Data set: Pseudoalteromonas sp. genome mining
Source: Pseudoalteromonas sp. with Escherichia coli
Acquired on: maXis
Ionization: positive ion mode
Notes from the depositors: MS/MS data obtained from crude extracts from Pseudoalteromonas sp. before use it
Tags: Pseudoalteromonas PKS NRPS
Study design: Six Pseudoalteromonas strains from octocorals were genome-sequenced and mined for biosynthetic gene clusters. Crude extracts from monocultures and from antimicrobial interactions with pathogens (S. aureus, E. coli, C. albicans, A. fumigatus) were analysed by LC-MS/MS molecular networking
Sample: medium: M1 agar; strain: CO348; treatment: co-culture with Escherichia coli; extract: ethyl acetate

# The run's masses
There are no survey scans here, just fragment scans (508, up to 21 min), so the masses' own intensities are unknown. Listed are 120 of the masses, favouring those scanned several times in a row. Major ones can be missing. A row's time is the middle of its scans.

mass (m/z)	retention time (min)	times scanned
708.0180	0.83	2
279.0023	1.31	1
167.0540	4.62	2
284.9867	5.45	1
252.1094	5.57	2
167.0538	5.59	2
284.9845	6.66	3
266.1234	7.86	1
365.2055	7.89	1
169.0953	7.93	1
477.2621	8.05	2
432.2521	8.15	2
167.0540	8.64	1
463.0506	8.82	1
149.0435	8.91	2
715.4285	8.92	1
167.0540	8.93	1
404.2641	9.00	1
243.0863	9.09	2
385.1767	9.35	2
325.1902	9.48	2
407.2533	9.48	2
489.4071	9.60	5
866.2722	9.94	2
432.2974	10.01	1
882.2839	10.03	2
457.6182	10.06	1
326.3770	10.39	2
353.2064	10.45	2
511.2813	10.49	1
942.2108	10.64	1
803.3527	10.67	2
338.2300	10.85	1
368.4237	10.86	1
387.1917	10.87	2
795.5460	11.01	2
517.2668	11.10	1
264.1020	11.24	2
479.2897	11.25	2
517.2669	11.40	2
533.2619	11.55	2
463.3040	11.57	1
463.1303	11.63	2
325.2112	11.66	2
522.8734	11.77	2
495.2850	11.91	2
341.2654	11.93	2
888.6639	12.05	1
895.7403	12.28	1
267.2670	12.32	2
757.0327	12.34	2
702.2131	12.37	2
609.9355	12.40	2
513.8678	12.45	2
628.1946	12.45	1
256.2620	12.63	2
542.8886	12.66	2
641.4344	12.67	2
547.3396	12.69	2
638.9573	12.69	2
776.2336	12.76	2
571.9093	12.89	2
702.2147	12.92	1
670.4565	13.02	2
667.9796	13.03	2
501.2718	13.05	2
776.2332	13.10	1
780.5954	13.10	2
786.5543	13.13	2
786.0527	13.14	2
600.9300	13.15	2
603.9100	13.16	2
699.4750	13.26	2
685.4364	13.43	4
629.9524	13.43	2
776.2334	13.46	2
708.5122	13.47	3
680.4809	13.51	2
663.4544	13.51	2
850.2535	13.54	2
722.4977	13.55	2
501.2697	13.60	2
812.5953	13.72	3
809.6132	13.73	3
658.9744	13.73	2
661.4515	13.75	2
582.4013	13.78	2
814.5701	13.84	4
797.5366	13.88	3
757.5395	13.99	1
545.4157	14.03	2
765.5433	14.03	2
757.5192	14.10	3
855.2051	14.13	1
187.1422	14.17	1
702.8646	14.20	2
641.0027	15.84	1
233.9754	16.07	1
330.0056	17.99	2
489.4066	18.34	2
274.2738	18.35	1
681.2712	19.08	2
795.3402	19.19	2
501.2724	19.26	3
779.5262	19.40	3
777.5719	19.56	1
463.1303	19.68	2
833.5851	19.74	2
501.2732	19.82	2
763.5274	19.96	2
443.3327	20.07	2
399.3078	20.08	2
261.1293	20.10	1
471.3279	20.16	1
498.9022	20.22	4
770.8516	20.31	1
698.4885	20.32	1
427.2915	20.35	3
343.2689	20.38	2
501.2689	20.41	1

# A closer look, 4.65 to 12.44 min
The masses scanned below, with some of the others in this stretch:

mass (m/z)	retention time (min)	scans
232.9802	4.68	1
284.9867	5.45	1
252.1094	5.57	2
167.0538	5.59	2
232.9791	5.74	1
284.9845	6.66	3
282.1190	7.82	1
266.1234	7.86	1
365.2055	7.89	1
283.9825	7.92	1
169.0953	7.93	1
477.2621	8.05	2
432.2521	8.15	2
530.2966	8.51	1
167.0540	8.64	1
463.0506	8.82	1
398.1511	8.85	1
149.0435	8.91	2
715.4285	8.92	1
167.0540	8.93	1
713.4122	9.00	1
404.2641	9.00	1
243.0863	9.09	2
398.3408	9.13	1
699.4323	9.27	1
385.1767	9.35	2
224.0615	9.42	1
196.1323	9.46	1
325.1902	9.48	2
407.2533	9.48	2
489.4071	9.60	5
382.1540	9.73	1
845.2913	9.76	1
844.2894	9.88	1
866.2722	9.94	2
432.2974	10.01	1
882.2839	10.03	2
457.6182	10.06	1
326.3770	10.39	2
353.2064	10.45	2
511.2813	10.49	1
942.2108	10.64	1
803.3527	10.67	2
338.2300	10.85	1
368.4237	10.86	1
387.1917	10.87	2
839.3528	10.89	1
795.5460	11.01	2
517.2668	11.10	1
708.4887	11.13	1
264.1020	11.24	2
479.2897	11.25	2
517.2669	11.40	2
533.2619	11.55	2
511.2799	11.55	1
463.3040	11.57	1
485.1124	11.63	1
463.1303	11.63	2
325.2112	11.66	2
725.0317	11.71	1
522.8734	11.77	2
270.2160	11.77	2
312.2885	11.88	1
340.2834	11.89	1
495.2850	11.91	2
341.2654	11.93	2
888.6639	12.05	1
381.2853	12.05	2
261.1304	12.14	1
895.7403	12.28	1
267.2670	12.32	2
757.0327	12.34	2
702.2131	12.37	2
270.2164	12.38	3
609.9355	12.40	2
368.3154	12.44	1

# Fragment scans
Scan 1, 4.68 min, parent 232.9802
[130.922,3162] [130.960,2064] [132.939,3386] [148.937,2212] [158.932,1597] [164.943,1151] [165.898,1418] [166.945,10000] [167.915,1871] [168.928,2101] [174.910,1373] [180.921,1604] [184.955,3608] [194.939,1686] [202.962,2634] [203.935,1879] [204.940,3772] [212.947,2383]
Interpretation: Reads as inorganic or metal-containing ion.

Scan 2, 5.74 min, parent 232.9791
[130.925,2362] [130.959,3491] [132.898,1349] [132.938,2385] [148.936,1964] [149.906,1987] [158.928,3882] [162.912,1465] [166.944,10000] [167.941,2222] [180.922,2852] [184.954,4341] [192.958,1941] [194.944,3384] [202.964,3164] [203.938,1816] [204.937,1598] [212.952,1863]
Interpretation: Reads as inorganic or metal-containing ion.

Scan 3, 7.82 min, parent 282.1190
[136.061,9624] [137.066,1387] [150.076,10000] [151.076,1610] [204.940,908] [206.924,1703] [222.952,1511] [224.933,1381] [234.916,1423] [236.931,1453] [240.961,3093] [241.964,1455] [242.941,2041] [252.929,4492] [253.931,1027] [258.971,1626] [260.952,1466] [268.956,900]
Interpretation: Best ion formula, uncertain: C11H16N5O4+. Much of the strong signal is not assigned to this ion.

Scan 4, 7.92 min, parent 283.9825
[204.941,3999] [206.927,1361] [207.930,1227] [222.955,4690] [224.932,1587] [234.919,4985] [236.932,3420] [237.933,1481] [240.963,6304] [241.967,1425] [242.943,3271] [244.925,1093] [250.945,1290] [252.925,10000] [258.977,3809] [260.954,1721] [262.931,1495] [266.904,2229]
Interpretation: Reads as inorganic or metal-containing ion.

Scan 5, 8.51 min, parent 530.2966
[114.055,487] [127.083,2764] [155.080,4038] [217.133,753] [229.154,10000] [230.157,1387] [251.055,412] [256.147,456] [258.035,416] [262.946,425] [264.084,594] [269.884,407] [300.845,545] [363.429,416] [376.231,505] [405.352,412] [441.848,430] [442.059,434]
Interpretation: Best ion formula, uncertain: C27H40N5O6+.
Assigned peaks:
- 114.055 C5H8NO2+
- 217.133 C13H17N2O+
- 229.154 C11H21N2O3+
- 256.147 C15H18N3O+
- 264.084 C13H14NO5+
Possible structures for C27H39N5O6 [M+H]+ (probability):
- CCC(C)C(NC(=O)C1CCCN1C(=O)C(Cc1ccccc1)NC(=O)C1CCCN1C(=O)CN)C(=O)O, p=8%
- CC=C(NC(=O)C(C)N)C(=O)NC(Cc1ccccc1)C(=O)N1CCCC1C(=O)NC(CC(C)C)C(=O)O (in silico), p=8%
- CC(C)CC(NC(=O)C1CCCN1C(=O)C(Cc1ccccc1)NC(=O)C1CCCN1C(=O)CN)C(=O)O, p=4%
- not listed, p=80%

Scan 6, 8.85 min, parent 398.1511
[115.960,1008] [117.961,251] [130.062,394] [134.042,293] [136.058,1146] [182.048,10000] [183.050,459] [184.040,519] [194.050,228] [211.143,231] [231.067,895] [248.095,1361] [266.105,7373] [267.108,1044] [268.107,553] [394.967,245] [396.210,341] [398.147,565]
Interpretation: C16H24N5O5S+; most likely C16H23N5O5S as [M+H]+. No structure assigned.
Possible structures for C16H23N5O5S [M+H]+ (probability):
- 2-Methylthioribosyl-trans-zeatin, CSc1nc(NCC=C(C)CO)c2ncn(C3OC(CO)C(O)C3O)c2n1, p=48%
- CSc1nc(NC(O)C=C(C)C)c2ncn(C3OC(CO)C(O)C3O)c2n1, p=4%
- not listed, p=48%

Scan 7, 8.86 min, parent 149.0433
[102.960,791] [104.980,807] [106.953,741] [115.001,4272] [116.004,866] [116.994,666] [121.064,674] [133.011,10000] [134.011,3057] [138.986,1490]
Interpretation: Best ion formula, uncertain: C5H9O5+. This ion alone may not settle the call. Much of the strong signal is not assigned to this ion.

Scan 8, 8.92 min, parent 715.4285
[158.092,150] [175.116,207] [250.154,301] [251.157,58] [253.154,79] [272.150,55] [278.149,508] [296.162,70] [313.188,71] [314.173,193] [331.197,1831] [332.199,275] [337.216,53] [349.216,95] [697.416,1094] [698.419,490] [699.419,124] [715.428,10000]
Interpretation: Best ion formula, uncertain: C38H59N4O9+. Class: Steroids and steroid derivatives.
Assigned peaks:
- 158.092 C6H12N3O2+
- 250.154 C13H20N3O2+
- 278.149 C14H20N3O3+
- 331.197 C14H27N4O5+
- 697.416 C38H57N4O8+ (loss of H2O)
- 715.428 C38H59N4O9+ (precursor)
Possible structures for C38H58N4O9 [M+H]+ (probability):
- CC12CCC(OC(=O)CCCCCCC(=O)NC(CCCNC(=N)N)C(=O)O)CC1CCC1C2C(O)CC2(C)C(c3ccc(=O)oc3)CCC12O, p=24%
- CC12CCC(OC(=O)CCCCCCC(=O)NC(CCCNC(=N)N)C(=O)O)CC1(O)CCC1C2CCC2(C)C(c3ccc(=O)oc3)CCC12O, p=23%
- not listed, p=53%

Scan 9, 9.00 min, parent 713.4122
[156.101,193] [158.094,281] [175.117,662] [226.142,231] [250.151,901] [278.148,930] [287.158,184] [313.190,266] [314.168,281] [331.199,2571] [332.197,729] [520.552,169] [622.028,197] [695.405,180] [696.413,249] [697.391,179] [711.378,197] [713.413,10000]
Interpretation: C38H57N4O9+; most likely C38H56N4O9 as [M+H]+. No structure assigned.
Assigned peaks:
- 156.101 C8H14NO2+
- 278.148 C14H20N3O3+
- 695.405 C38H55N4O8+ (loss of H2O)
- 713.413 C38H57N4O9+ (precursor)
Possible structures for C38H56N4O9 [M+H]+ (probability):
- CC12CCC(OC(=O)CCCCCCC(=O)NC(CCCNC(=N)N)C(=O)O)CC1(O)CCC1C2CCC2(C)C(c3ccc(=O)oc3)CC3OC312, p=38%
- not listed, p=62%

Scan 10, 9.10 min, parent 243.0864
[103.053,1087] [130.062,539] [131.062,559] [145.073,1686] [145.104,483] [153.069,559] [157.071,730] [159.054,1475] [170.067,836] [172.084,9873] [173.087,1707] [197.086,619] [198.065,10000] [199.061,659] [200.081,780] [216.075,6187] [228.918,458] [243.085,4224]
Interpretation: Likely lumichrome, Cc1cc2nc3[nH]c(=O)[nH]c(=O)c3nc2cc1C (C12H10N4O2, [M+H]+). Class: Pteridines and derivatives.
Assigned peaks:
- 103.053 C8H7+
- 131.062 C8H7N2+
- 159.054 C9H7N2O+ (loss of C3H4N2O)
- 198.065 C11H8N3O+ (loss of CH3NO)
- 199.061 C10H7N4O+ (loss of C2H4O)
- 200.081 C11H10N3O+ (loss of HNCO)
- 216.075 C11H10N3O2+ (loss of HCN)
- 243.085 C12H11N4O2+ (precursor)
Possible structures for C12H10N4O2 [M+H]+ (probability):
- lumichrome, Cc1cc2nc3[nH]c(=O)[nH]c(=O)c3nc2cc1C, p=89%
- not listed, p=11%

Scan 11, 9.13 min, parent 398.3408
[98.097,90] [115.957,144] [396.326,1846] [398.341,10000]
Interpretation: Best ion formula, uncertain: C27H44NO+.

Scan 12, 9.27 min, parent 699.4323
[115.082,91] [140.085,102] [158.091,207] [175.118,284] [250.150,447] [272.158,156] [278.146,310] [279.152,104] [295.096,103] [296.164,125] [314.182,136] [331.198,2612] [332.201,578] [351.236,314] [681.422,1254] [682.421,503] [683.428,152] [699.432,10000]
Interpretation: C38H59N4O8+; most likely C38H58N4O8 as [M+H]+. No structure assigned. Class: Steroids and steroid derivatives.
Assigned peaks:
- 158.091 C6H12N3O2+
- 175.118 C6H15N4O2+
- 272.158 C12H22N3O4+
- 296.164 C19H22NO2+
- 314.182 C12H28NO8+
- 681.422 C38H57N4O7+ (loss of H2O)
- 699.432 C38H59N4O8+ (precursor)
Possible structures for C38H58N4O8 [M+H]+ (probability):
- CC12CCC(OC(=O)CCCCCCC(=O)NC(CCCNC(=N)N)C(=O)O)CC1CCC1C2CCC2(C)C(c3ccc(=O)oc3)CCC12O, p=48%
- CC12CC(O)C3C(CCC4CC(OC(=O)CCCCCCC(=O)NC(CCCNC(=N)N)C(=O)O)CCC43C)C1CCC2c1ccc(=O)oc1 (in silico), p=3%
- not listed, p=49%

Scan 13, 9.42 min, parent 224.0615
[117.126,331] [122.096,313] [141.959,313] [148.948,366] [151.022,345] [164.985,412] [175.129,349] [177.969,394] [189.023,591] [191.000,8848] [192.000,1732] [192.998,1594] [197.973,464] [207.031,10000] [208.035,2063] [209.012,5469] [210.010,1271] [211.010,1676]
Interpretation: Reads as metal adduct ion.

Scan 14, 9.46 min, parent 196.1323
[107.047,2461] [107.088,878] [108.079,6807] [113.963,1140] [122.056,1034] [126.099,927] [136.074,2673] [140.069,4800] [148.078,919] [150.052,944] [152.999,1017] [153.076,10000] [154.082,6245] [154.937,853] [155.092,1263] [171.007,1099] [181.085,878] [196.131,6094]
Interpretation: Best ion formula, uncertain: C11H18NO2+. This spectrum alone may not be enough to confirm it. Much of the strong signal is not assigned to this ion.

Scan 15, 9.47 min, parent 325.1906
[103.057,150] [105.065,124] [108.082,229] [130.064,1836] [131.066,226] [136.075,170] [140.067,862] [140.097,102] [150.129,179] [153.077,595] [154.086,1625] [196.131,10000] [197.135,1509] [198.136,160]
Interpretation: Best ion formula, uncertain: C20H25N2O2+.
Assigned peaks:
- 130.064 C9H8N+
- 154.086 C8H12NO2+
- 196.131 C11H18NO2+

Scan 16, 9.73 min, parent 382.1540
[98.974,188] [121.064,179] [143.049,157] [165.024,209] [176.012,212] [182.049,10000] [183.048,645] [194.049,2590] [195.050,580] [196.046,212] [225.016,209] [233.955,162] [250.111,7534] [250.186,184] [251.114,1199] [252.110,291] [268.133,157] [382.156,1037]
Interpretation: C16H24N5O4S+; most likely C16H23N5O4S as [M+H]+. No structure assigned.
Assigned peaks:
- 183.048 C9H11O2S+
- 382.156 C16H24N5O4S+ (precursor)
Possible structures for C16H23N5O4S [M+H]+ (probability):
- CSc1nc(NCC=C(C)C)c2ncn(C3OC(CO)C(O)C3O)c2n1, p=24%
- C=C(C)CCNc1nc(SC)nc2c1ncn2C1OC(CO)C(O)C1O, p=14%
- CSc1nc(NC=CC(C)C)c2ncn(C3OC(CO)C(O)C3O)c2n1, p=3%
- not listed, p=59%

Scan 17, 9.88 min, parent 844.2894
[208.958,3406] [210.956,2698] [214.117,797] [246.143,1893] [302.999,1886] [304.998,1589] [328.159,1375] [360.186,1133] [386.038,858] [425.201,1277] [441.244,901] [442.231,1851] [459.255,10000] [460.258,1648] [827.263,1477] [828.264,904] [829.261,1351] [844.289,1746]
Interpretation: Tentatively Philipimycin, CCC(C)C1NC(=O)C(CC(N)=O)NC(=O)C(CC(N)=O)NC(=O)C(C(C)C)NC(=O)C(NC(=O)C=CC=CC=CC=Cc2ccc(O)c(Br)c2)C(C)OC1=O or a related isomer (C38H50BrN7O10, [M+H]+). Class: Peptidomimetics.
Assigned peaks:
- 214.117 C9H16N3O3+
- 246.143 C10H20N3O4+
- 827.263 C38H48BrN6O10+ (loss of NH3)
- 828.264 C37H47BrN7O10+ (loss of CH4)
- 844.289 C38H51BrN7O10+ (precursor)
Possible structures for C38H50BrN7O10 [M+H]+ (probability):
- Philipimycin, CCC(C)C1NC(=O)C(CC(N)=O)NC(=O)C(CC(N)=O)NC(=O)C(C(C)C)NC(=O)C(NC(=O)C=CC=CC=CC=Cc2ccc(O)c(Br)c2)C(C)OC1=O, p=13%
- Bromoalterochromide A', CC(C)CC1NC(=O)C(CC(N)=O)NC(=O)C(CC(N)=O)NC(=O)C(C(C)C)NC(=O)C(NC(=O)C=CC=CC=CC=Cc2ccc(O)c(Br)c2)C(C)OC1=O, p=11%
- not listed, p=76%

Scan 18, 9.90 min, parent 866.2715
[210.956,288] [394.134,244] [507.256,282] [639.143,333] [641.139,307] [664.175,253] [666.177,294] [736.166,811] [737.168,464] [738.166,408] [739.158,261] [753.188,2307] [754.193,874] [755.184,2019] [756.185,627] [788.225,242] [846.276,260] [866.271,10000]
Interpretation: Comes out with scan 17, and together they fit one molecule, C38H50BrN7O10, as [M+H]+ there and [M+Na]+ here. The ion is then C38H50BrN7NaO10+.

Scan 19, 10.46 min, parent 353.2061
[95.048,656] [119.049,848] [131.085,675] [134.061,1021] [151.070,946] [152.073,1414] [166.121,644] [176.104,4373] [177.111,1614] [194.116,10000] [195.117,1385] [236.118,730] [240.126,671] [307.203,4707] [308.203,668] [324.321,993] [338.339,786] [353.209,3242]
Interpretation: Best ion formula, uncertain: C18H29N2O5+. This scan alone may not settle the call.
Assigned peaks:
- 95.048 C6H7O+
- 119.049 C8H7O+
- 131.085 C10H11+
- 134.061 C8H8NO+
- 151.070 C4H11N2O4+
- 166.121 C10H16NO+
- 194.116 C11H16NO2+
- 307.203 C17H27N2O3+ (loss of CH2O2)
- 353.209 C18H29N2O5+ (precursor)

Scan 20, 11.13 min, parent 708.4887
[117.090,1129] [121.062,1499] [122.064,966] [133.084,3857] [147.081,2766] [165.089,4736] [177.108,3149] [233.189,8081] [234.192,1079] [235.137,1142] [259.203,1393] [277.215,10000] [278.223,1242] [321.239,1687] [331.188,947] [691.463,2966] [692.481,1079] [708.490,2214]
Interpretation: C36H70NO12+; most likely C36H66O12 as [M+NH4]+. No structure assigned.
Assigned peaks:
- 117.090 C6H13O2+
- 133.084 C6H13O3+
- 147.081 C10H11O+
- 233.189 C16H25O+
- 259.203 C18H27O+
- 277.215 C18H29O2+
- 321.239 C20H33O3+
- 331.188 C20H27O4+
- 691.463 C36H67O12+ (loss of NH3)
- 708.490 C36H70NO12+ (precursor)
Possible structures for C36H66O12 [M+NH4]+ (probability):
- Octoxynol-11, CC(C)(C)CC(C)(C)c1ccc(OCCOCCOCCOCCOCCOCCOCCOCCOCCOCCOCCO)cc1, p=44%
- CCCCCCCCc1ccc(OCCOCCOCCOCCOCCOCCOCCOCCOCCOCCOCCO)cc1, p=20%
- not listed, p=36%

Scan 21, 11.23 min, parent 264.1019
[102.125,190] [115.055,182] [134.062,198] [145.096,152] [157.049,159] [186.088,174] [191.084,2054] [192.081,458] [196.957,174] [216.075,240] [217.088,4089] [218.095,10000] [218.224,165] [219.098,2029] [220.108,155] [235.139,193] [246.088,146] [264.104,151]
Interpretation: C17H14NO2+; most likely C17H13NO2 as [M+H]+. No structure assigned.
Assigned peaks:
- 191.084 C15H11+ (loss of C2H3NO2)
- 192.081 C14H10N+ (loss of C3H4O2)
- 218.095 C16H12N+ (loss of CH2O2)
- 264.104 C17H14NO2+ (precursor)

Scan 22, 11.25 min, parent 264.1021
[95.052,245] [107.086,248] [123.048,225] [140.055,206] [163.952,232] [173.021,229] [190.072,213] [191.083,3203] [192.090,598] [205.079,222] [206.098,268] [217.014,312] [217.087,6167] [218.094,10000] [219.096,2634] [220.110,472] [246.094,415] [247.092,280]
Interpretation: C17H14NO2+; most likely C17H13NO2 as [M+H]+. No structure assigned.
Assigned peaks:
- 218.094 C16H12N+ (loss of CH2O2)
- 220.110 C16H14N+ (loss of CO2)
- 246.094 C17H12NO+ (loss of H2O)

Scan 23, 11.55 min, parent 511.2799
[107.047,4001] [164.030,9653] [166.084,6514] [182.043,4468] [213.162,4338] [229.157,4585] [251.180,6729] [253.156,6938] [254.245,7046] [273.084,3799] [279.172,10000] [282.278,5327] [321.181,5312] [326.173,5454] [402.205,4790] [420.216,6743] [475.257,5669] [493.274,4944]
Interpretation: Best ion formula, uncertain: C29H39N2O6+.
Assigned peaks:
- 107.047 C7H7O+
- 182.043 C8H8NO4+
- 251.180 C19H23+
- 254.245 C16H32NO+
- 273.084 C14H13N2O4+
- 326.173 C20H24NO3+
- 402.205 C26H28NO3+
- 420.216 C26H30NO4+ (loss of C3H9NO2)
- 475.257 C29H35N2O4+ (loss of 2 H2O)
- 493.274 C29H37N2O5+ (loss of H2O)

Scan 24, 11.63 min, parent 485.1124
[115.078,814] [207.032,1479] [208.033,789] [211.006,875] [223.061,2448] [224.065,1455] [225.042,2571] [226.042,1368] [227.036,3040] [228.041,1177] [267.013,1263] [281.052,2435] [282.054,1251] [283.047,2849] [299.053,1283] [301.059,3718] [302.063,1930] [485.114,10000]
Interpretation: Reads as siloxane background ion.

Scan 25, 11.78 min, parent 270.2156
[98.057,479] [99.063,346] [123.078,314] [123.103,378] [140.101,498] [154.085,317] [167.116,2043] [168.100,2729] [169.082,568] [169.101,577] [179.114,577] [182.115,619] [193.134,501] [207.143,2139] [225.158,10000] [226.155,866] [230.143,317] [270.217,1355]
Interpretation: Best ion formula, uncertain: C14H28N3O2+. This scan alone may not settle the call.
Assigned peaks:
- 167.116 C9H15N2O+
- 168.100 C9H14NO2+
- 193.134 C11H17N2O+
- 225.158 C12H21N2O2+ (loss of C2H7N)
- 226.155 C11H20N3O2+ (loss of C3H8)
- 270.217 C14H28N3O2+ (precursor)

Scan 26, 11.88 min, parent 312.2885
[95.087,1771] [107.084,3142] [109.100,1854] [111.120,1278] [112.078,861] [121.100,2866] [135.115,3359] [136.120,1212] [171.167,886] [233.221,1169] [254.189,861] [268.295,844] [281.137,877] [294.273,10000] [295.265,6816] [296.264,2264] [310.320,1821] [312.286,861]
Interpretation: The ion is C19H38NO2+. Much of the strong signal is not assigned to this ion.

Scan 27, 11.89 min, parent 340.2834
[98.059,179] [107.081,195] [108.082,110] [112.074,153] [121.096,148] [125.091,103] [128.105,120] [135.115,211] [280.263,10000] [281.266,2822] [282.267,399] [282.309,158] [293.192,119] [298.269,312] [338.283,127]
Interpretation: The ion is C20H38NO3+.
Assigned peaks:
- 280.263 C18H34NO+ (loss of C2H4O2)

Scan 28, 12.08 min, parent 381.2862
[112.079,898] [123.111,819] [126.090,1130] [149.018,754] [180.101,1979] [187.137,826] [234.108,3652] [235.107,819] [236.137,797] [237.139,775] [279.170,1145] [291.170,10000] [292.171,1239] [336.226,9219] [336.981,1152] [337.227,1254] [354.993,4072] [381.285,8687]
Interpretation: Best ion formula, uncertain: C20H37N4O3+. This scan alone may not settle the call.

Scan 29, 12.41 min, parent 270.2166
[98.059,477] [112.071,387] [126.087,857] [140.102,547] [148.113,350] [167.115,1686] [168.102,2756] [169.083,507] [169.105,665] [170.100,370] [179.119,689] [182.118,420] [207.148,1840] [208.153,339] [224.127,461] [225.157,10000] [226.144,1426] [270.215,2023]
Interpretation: Best ion formula, uncertain: C14H28N3O2+. This scan alone may not settle the call.
Assigned peaks:
- 98.059 C5H8NO+
- 168.102 C9H14NO2+
- 182.118 C10H16NO2+ (loss of C4H12N2)
- 207.148 C12H19N2O+
- 225.157 C12H21N2O2+ (loss of C2H7N)
- 270.215 C14H28N3O2+ (precursor)

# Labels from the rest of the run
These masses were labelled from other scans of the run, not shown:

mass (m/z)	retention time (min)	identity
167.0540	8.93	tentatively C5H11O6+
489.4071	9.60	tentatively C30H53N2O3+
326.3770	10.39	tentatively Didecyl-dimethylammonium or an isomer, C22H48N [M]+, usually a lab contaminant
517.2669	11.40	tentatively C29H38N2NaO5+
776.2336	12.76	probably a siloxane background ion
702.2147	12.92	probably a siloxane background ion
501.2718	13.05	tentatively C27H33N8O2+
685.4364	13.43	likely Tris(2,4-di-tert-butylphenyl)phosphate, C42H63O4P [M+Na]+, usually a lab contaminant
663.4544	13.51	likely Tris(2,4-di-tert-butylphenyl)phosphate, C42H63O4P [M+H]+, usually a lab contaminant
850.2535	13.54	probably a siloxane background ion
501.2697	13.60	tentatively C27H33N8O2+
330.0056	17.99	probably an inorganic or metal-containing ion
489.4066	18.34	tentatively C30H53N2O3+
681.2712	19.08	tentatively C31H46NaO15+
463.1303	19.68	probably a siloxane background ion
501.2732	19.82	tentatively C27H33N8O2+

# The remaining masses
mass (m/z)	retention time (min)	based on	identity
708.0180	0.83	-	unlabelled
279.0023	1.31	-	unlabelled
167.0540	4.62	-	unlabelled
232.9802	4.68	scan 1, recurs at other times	probably an inorganic or metal-containing ion (perhaps background, or a peak's tail)
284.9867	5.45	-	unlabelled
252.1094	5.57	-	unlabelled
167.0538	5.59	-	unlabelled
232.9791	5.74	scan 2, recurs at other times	probably an inorganic or metal-containing ion (perhaps background, or a peak's tail)
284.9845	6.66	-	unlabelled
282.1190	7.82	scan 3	tentatively C11H16N5O4+ (the spectrum may be mixed)
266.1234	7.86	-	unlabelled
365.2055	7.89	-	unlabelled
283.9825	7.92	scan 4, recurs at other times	probably an inorganic or metal-containing ion (perhaps background, or a peak's tail)
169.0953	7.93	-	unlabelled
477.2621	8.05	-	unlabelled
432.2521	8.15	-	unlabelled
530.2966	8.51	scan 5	tentatively C27H40N5O6+
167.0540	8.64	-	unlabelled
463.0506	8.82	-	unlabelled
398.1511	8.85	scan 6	probably C16H23N5O5S [M+H]+
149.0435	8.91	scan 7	tentatively C5H9O5+ (the spectrum may be mixed)
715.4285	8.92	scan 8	tentatively C38H59N4O9+
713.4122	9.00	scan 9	probably C38H56N4O9 [M+H]+
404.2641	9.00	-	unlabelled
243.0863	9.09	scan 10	likely lumichrome, C12H10N4O2 [M+H]+
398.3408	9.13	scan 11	tentatively C27H44NO+
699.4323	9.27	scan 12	probably C38H58N4O8 [M+H]+
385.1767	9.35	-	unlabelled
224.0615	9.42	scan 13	probably a metal adduct ion
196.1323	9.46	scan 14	tentatively C11H18NO2+ (the spectrum may be mixed)
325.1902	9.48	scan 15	tentatively C20H25N2O2+
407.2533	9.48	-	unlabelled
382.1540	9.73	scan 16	probably C16H23N5O4S [M+H]+
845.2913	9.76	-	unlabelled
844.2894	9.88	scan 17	tentatively Philipimycin or an isomer, C38H50BrN7O10 [M+H]+
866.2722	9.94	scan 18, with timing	probably [M+Na]+ of the molecule that gives 844.2894 (tentatively Philipimycin or an isomer)
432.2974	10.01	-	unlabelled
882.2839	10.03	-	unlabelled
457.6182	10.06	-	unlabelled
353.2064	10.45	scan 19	tentatively C18H29N2O5+
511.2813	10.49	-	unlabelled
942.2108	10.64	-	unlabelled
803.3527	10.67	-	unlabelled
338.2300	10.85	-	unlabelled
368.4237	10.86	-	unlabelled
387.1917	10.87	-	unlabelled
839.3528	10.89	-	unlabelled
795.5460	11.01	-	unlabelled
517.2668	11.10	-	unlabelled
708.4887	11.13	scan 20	probably C36H66O12 [M+NH4]+
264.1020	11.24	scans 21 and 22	probably C17H13NO2 [M+H]+
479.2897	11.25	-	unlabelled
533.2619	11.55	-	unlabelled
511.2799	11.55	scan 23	tentatively C29H39N2O6+
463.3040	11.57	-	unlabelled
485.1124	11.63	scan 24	probably a siloxane background ion
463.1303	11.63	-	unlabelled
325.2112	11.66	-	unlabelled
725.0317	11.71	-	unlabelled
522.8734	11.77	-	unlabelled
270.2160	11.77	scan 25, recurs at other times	tentatively C14H28N3O2+ (perhaps background, or a peak's tail)
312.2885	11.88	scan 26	probably C19H38NO2+ (the spectrum may be mixed)
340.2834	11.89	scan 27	C20H38NO3+
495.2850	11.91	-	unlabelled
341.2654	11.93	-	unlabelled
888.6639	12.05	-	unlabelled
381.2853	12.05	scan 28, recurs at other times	tentatively C20H37N4O3+ (perhaps background, or a peak's tail)
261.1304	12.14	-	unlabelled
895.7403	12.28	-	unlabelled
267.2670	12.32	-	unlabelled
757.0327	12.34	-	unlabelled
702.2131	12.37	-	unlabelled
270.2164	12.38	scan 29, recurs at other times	tentatively C14H28N3O2+ (perhaps background, or a peak's tail)
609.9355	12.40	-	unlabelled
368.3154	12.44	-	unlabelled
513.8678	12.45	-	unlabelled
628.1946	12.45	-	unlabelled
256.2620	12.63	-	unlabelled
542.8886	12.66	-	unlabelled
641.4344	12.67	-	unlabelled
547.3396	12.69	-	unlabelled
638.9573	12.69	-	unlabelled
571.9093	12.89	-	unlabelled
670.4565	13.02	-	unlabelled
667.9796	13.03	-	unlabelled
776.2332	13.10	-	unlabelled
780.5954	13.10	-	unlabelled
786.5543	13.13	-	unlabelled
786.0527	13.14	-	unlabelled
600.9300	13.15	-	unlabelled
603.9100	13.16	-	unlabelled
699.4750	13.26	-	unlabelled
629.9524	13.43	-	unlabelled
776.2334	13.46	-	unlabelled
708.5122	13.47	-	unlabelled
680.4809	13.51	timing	probably [M+NH4]+ of the molecule that gives 663.4544 (likely Tris(2,4-di-tert-butylphenyl)phosphate), usually a lab contaminant
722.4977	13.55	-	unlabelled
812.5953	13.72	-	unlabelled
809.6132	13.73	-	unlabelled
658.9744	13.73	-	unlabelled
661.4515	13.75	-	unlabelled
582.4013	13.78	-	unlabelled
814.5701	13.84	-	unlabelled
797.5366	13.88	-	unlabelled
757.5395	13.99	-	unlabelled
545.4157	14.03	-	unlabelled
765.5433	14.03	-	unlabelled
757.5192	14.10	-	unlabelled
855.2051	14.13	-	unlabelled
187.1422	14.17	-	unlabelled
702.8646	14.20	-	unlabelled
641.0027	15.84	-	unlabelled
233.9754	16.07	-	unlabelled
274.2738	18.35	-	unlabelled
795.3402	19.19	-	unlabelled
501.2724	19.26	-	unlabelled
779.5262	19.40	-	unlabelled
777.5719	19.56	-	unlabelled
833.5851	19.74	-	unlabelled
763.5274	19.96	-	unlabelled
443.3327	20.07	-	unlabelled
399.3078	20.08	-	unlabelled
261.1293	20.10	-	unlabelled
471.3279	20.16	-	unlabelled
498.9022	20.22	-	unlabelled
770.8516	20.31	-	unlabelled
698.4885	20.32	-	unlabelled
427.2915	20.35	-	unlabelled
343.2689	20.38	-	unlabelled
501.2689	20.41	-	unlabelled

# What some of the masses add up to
- At 9.88 min, 2 masses probably come from one molecule, tentatively Philipimycin or an isomer (C38H50BrN7O10): 844.2894 [M+H]+ and 866.2722 [M+Na]+.
- At 13.51 min, 2 masses probably come from one molecule, likely Tris(2,4-di-tert-butylphenyl)phosphate (C42H63O4P), usually a lab contaminant: 663.4544 [M+H]+ and 680.4809 [M+NH4]+.